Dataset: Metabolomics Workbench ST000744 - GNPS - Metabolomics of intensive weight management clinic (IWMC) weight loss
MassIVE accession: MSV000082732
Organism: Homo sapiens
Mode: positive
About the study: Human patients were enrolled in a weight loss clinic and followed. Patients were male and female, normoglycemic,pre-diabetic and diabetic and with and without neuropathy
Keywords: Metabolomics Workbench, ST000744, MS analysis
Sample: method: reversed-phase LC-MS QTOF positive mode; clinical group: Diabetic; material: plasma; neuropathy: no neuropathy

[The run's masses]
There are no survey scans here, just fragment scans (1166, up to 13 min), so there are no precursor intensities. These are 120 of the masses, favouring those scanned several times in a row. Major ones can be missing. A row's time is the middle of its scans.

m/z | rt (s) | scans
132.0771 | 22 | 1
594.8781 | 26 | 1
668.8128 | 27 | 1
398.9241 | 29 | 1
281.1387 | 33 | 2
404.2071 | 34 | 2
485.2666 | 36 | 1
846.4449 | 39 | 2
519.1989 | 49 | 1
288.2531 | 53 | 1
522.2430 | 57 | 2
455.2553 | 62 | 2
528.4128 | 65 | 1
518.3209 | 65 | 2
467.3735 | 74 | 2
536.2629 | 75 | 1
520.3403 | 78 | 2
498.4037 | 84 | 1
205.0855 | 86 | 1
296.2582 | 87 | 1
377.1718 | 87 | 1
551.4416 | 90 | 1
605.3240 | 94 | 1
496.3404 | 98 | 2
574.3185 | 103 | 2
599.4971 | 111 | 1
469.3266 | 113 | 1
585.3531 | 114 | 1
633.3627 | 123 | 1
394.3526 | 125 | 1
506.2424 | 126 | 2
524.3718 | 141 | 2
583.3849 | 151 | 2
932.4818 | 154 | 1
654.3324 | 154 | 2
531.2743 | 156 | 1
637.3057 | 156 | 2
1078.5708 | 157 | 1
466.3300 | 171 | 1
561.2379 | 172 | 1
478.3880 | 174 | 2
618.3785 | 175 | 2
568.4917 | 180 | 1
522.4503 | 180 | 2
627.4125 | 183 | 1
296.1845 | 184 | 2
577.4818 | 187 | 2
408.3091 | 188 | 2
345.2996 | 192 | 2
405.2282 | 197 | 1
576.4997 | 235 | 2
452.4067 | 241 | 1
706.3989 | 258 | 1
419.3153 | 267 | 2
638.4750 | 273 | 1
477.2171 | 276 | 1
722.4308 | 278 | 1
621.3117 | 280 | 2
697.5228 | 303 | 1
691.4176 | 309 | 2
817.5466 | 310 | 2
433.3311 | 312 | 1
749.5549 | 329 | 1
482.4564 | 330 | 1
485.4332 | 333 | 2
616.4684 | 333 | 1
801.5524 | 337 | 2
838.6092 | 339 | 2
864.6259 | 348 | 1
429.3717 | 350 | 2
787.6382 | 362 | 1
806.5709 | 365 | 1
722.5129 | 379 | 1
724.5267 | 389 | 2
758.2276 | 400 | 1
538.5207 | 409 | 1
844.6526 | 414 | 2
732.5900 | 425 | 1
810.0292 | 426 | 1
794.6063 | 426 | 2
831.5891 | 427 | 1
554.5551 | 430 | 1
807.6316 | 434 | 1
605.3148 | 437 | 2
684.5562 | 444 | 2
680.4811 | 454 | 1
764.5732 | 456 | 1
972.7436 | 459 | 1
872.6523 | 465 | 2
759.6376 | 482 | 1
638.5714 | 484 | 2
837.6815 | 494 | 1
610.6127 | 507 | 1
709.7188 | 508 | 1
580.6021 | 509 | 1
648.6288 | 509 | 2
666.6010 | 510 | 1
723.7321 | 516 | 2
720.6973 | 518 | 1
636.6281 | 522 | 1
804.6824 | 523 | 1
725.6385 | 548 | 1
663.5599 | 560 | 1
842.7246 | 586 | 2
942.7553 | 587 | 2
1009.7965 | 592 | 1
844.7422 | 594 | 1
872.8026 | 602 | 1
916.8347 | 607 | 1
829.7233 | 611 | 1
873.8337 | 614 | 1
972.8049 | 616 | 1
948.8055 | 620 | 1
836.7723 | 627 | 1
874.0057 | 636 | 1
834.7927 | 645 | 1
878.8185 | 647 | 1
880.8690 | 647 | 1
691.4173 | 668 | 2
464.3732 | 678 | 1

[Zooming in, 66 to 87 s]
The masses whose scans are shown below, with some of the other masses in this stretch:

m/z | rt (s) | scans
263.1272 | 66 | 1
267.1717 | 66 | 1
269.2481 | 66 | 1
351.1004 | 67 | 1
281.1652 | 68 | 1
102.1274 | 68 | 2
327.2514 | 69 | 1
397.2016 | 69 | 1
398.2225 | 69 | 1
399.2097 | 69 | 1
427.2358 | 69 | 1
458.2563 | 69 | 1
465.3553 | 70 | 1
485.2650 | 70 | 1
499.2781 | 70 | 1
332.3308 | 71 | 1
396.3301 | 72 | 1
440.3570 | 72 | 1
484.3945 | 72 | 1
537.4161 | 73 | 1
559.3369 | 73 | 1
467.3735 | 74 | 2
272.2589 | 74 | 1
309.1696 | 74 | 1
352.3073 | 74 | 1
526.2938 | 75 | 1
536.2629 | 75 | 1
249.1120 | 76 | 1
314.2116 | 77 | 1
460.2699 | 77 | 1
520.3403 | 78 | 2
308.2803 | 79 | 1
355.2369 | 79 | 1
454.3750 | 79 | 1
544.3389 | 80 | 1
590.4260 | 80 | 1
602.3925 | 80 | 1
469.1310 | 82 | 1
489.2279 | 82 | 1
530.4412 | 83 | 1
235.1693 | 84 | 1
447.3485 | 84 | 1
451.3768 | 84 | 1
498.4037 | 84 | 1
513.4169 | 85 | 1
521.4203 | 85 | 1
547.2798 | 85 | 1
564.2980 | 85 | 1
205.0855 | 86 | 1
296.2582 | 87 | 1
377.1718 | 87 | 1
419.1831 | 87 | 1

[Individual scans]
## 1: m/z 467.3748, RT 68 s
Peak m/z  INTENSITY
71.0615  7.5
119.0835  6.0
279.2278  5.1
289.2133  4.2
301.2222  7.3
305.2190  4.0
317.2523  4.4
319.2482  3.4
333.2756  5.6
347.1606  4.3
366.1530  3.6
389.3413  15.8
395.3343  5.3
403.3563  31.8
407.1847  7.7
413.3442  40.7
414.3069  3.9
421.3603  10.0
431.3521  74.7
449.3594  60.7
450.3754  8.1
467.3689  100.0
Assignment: Precursor loses 2 H2O to 431.3521, 3 H2O to 413.3442.

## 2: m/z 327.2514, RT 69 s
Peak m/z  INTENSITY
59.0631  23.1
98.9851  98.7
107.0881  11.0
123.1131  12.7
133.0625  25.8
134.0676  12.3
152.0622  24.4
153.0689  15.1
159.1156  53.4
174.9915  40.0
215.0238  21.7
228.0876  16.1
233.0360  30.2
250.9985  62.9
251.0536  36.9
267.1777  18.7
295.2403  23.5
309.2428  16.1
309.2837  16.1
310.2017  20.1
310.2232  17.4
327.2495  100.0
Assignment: Precursor loses NH3 to 310.2232.

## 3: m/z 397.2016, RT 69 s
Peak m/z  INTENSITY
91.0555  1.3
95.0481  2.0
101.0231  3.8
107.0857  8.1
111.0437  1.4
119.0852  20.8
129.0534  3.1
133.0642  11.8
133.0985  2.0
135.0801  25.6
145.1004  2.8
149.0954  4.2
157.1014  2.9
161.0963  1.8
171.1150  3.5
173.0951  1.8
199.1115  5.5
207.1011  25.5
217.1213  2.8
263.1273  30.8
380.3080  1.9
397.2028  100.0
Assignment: Tentative composition C24H29O5+. Confidence 0.58.
Assigned peaks: m/z 397.2028 C24H29O5+ (precursor); m/z 263.1273 C15H19O4+; m/z 217.1213 C14H17O2+; m/z 207.1011 C12H15O3+; m/z 199.1115 C14H15O+; m/z 173.0951 C12H13O+; m/z 161.0963 C11H13O+; m/z 157.1014 C12H13+; m/z 149.0954 C10H13O+; m/z 145.1004 C11H13+; m/z 135.0801 C9H11O+; m/z 133.0642 C9H9O+; m/z 119.0852 C9H11+; m/z 111.0437 C6H7O2+; m/z 107.0857 C8H11+; m/z 101.0231 C4H5O3+
Chance of each structure for C24H30O6 [M+H-H2O]+: Dimethyldibenzylidene sorbitol, Cc1ccc(C2OC3COC(c4ccc(C)c(C)c4)OC3C(C(O)CO)O2)cc1C (0.10); Cc1cc(C)cc(C2OC3COC(c4cc(C)cc(C)c4)OC3C(C(O)CO)O2)c1 (0.03); none of these (0.87)

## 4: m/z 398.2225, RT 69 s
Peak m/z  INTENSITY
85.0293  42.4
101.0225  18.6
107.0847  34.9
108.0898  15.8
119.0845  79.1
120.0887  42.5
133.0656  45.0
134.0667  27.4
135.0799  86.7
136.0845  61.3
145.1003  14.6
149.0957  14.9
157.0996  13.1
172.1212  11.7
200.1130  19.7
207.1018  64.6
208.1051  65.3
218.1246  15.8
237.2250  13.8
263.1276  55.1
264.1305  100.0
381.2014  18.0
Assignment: Fragments with one fitting formula: 101.0225 C4H5O3+, 85.0293 C4H5O2+.

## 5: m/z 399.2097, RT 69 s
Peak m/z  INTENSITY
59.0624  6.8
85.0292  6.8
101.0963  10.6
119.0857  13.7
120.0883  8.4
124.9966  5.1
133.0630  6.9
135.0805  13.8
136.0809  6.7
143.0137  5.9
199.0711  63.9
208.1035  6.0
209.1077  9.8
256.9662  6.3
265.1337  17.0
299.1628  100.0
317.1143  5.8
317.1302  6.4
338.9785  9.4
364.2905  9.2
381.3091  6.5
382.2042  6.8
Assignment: Fragments with one fitting formula: 119.0857 C9H11+, 85.0292 C4H5O2+.

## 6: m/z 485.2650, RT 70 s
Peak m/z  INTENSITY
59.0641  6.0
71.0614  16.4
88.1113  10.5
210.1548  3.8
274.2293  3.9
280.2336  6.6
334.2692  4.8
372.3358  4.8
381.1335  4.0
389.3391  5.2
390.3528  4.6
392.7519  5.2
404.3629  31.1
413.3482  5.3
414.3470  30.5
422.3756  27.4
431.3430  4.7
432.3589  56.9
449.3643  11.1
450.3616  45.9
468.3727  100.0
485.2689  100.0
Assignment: Fragments with one fitting formula: 88.1113 C5H14N+, 71.0614 C3H7N2+.

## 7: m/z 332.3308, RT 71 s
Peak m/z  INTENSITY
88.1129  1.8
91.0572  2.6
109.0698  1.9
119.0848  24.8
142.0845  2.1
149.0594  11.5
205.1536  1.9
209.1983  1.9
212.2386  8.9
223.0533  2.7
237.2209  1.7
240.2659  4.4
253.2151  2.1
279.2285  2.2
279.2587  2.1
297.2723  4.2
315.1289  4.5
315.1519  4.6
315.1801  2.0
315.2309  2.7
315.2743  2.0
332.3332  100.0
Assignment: Tentative composition C23H42N+.

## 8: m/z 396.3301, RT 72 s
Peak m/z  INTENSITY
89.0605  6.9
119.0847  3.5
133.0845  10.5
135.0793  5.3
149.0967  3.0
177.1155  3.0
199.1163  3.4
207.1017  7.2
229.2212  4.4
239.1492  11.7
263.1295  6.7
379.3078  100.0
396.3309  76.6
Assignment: [M+NH4]+ of C20H42O6; a weak lead is 2-[2-[2-[2-(2-decoxyethoxy)ethoxy]ethoxy]ethoxy]ethanol, CCCCCCCCCCOCCOCCOCCOCCOCCO or something close to it. Confidence 0.60. Class: Organooxygen compounds.
Assigned peaks: m/z 396.3309 C20H46NO6+ (precursor); m/z 379.3078 C20H43O6+ (NH3 lost); m/z 239.1492 C10H23O6+; m/z 89.0605 C4H9O2+

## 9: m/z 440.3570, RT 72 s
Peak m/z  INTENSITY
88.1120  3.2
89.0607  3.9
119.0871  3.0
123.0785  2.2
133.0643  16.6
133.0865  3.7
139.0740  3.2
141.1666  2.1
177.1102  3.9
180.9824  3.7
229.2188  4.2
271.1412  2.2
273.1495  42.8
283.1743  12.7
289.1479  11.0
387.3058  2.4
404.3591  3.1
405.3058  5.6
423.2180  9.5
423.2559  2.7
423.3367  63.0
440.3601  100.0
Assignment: Tentative composition C22H50NO7+. This spectrum alone may not be enough to confirm it.

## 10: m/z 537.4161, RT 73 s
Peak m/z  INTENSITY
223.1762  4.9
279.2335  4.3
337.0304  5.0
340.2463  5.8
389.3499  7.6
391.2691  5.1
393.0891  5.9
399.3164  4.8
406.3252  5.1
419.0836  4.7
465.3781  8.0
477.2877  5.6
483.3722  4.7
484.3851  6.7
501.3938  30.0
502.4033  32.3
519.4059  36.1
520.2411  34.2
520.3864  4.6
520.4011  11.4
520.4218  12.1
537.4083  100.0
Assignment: Precursor loses H2O to 519.4059, 2 H2O to 501.3938.

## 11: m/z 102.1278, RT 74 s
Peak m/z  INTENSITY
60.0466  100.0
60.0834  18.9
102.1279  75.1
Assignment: Tentative composition C6H16N+.

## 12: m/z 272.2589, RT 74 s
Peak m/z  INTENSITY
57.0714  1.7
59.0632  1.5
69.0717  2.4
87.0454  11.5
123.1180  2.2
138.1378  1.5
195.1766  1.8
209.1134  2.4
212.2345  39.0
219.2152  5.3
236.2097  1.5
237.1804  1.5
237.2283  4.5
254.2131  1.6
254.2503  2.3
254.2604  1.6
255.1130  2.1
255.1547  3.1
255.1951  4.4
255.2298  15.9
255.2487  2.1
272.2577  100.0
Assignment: Tentative composition C16H34NO2+. This spectrum alone may not be enough to confirm it.

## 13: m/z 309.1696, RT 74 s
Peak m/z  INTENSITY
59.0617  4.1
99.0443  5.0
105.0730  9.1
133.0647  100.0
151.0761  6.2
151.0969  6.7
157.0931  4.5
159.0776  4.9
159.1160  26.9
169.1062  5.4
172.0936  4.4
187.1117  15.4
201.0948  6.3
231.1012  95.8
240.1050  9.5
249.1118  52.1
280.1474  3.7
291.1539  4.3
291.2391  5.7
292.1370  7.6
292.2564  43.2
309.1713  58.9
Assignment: Ion C17H25O5+, likely [M+H]+ of C17H24O5; structure open. Confidence 0.83.
Assigned peaks: m/z 309.1713 C17H25O5+ (precursor); m/z 249.1118 C14H17O4+ (C3H8O lost); m/z 231.1012 C14H15O3+; m/z 187.1117 C13H15O+; m/z 159.1160 C12H15+; m/z 151.0969 C6H15O4+; m/z 151.0761 C9H11O2+; m/z 133.0647 C9H9O+; m/z 99.0443 C5H7O2+

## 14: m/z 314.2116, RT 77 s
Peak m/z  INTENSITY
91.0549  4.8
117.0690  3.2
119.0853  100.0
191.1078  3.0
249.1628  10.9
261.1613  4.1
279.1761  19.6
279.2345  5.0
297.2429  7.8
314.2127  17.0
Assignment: Ion C20H28NO2+, likely [M+NH4]+ of C20H24O2; structure open. Confidence 0.79.
Assigned peaks: m/z 314.2127 C20H28NO2+ (precursor); m/z 279.1761 C20H23O+ (H2O + NH3 lost); m/z 249.1628 C19H21+; m/z 119.0853 C9H11+; m/z 91.0549 C7H7+

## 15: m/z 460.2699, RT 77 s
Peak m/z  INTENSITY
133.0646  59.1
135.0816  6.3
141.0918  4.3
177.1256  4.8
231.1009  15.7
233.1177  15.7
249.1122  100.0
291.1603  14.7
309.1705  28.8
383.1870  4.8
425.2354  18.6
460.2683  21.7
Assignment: Ion C26H38NO6+, likely [M+NH4]+ of C26H34O6; structure open. Confidence 0.82.
Assigned peaks: m/z 460.2683 C26H38NO6+ (precursor); m/z 383.1870 C23H27O5+; m/z 309.1705 C17H25O5+; m/z 291.1603 C17H23O4+; m/z 249.1122 C14H17O4+; m/z 233.1177 C14H17O3+; m/z 231.1009 C14H15O3+; m/z 141.0918 C8H13O2+; m/z 133.0646 C9H9O+

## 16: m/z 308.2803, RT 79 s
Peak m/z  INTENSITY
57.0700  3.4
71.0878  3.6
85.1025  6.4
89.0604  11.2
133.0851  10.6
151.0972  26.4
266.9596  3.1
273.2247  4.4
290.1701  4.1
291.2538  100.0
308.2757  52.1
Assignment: Precursor loses NH3 to 291.2538. Fragments with one fitting formula: 89.0604 C4H9O2+.

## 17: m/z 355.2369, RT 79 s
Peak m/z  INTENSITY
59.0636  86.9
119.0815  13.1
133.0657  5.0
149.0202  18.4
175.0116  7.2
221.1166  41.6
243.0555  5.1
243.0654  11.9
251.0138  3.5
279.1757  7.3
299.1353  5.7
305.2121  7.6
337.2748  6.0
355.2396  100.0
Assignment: Tentative composition C22H31N2O2+. This ion alone may not settle the call.

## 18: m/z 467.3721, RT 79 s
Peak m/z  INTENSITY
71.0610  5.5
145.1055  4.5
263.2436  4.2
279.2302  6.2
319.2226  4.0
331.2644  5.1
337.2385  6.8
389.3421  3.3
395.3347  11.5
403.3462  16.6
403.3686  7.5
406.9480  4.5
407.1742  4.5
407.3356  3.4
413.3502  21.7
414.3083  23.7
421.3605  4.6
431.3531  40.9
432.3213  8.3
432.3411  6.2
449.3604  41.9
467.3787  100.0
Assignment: Precursor loses H2O to 449.3604. Fragments with one fitting formula: 71.0610 C3H7N2+.

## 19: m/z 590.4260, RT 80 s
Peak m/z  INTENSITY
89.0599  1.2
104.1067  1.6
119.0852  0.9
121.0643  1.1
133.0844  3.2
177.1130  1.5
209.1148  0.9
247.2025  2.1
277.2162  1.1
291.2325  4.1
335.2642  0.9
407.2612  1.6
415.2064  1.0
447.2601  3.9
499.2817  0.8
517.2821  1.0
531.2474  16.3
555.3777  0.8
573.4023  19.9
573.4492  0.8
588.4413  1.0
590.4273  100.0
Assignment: Fragments with one fitting formula: 104.1067 C5H14NO+, 89.0599 C4H9O2+.

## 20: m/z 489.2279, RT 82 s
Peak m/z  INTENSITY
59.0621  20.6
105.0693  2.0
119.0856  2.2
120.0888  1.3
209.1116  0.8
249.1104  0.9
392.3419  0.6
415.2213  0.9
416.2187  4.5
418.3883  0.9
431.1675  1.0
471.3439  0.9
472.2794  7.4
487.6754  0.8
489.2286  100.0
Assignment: Fragments with one fitting formula: 119.0856 C9H11+, 105.0693 C8H9+.

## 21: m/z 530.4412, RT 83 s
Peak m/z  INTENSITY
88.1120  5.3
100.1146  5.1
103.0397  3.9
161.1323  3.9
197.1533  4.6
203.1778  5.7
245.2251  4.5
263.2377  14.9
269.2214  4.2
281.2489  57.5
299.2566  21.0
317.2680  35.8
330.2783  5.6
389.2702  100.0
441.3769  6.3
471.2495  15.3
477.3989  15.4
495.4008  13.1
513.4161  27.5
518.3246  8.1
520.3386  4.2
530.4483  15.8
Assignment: Ion C30H60NO6+, likely [M+NH4]+ of C30H56O6; structure open. Confidence 0.75.
Assigned peaks: m/z 513.4161 C30H57O6+ (NH3 lost); m/z 317.2680 C18H37O4+; m/z 299.2566 C18H35O3+; m/z 281.2489 C18H33O2+; m/z 263.2377 C18H31O+; m/z 245.2251 C18H29+; m/z 197.1533 C12H21O2+

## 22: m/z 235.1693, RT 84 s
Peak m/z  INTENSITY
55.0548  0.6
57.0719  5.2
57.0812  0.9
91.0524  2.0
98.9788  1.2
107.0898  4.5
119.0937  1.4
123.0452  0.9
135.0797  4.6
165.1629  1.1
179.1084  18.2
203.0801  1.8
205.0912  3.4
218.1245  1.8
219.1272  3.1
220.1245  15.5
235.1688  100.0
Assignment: Tentative composition C15H23O2+. This spectrum alone may not be enough to confirm it.

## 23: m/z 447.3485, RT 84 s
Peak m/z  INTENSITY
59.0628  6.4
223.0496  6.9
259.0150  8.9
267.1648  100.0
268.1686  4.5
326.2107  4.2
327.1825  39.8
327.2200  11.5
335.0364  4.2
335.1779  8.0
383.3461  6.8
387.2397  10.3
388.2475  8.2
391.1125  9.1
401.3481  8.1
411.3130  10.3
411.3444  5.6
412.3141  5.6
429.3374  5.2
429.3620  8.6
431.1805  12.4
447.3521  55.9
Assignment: Tentative composition C28H47O4+.

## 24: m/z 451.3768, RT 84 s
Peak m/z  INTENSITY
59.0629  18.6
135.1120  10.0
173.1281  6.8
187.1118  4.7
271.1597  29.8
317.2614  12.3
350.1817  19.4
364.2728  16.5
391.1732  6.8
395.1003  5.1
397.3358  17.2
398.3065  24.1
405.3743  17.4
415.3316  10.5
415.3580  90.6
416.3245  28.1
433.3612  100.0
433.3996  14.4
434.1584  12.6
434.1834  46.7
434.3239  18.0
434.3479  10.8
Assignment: Precursor loses NH3 to 434.3479. Fragments with one fitting formula: 135.1120 C5H15N2O2+.

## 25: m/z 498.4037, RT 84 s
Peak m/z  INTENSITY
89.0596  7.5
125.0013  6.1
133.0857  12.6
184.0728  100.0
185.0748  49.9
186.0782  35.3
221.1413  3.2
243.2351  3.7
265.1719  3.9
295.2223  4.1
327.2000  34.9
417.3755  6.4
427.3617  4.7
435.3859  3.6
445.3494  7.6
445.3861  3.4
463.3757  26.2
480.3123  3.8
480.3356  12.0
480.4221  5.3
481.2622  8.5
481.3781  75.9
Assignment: Precursor loses NH3 to 481.3781. Fragments with one fitting formula: 89.0596 C4H9O2+.

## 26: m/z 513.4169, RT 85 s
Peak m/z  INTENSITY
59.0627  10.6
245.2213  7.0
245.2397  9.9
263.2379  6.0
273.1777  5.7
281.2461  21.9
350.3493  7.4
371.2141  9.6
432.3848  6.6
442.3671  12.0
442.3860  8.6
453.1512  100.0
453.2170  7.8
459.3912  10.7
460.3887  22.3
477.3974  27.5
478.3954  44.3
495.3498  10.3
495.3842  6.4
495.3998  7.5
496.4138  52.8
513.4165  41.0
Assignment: Appears at about the same time as scan 21, and the two masses fit one molecule, C30H56O6, as [M+NH4]+ there and [M+H]+ here. The ion is then C30H57O6+.

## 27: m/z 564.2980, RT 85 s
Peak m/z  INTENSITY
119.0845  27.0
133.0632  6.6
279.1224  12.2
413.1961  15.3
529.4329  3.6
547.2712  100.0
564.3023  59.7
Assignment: Precursor loses NH3 to 547.2712.

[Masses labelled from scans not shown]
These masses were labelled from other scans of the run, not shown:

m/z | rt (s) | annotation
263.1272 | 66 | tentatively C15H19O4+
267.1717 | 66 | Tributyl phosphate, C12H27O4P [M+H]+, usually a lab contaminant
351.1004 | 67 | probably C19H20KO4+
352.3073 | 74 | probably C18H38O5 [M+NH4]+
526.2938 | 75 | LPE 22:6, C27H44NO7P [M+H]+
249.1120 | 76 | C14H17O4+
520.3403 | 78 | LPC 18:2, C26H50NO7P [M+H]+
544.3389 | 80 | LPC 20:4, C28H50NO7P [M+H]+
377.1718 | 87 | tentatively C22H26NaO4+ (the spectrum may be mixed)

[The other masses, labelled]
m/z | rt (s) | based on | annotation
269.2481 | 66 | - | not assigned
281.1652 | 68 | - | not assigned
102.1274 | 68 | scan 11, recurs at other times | tentatively C6H16N+ (perhaps background, or a peak's tail)
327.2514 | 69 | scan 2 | not assigned
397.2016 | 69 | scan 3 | tentatively C24H29O5+
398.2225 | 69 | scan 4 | not assigned
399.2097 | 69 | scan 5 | not assigned
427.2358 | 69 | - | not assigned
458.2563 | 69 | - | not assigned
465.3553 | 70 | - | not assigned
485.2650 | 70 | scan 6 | not assigned
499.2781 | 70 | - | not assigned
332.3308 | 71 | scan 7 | tentatively C23H42N+
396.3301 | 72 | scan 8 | tentatively 2-[2-[2-[2-(2-decoxyethoxy)ethoxy]ethoxy]ethoxy]ethanol or an isomer, C20H42O6 [M+NH4]+, usually a lab contaminant
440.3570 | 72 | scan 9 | tentatively C22H50NO7+
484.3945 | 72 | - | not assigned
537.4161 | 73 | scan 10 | not assigned
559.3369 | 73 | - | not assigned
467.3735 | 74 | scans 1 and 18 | not assigned
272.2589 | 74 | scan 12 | tentatively C16H34NO2+
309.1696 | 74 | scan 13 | probably C17H24O5 [M+H]+
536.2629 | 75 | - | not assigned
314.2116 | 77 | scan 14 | probably C20H24O2 [M+NH4]+
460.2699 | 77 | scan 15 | probably C26H34O6 [M+NH4]+
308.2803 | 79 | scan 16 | not assigned
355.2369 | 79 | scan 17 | tentatively C22H31N2O2+
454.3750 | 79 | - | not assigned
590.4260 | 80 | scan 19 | not assigned
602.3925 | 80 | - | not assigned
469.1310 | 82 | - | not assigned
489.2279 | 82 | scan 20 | not assigned
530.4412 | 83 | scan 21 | probably C30H56O6 [M+NH4]+
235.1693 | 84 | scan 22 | tentatively C15H23O2+
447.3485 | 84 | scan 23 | tentatively C28H47O4+
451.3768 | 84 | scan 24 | not assigned
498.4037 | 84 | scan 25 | not assigned
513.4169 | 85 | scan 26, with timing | probably [M+H]+ of the molecule that gives 530.4412 (C30H56O6)
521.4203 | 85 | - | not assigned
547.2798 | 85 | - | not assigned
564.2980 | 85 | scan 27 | not assigned
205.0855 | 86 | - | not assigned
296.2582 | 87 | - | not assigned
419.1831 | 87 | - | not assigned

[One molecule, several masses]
- At 83 s, 2 masses probably come from one molecule, C30H56O6: 530.4412 [M+NH4]+ and 513.4169 [M+H]+.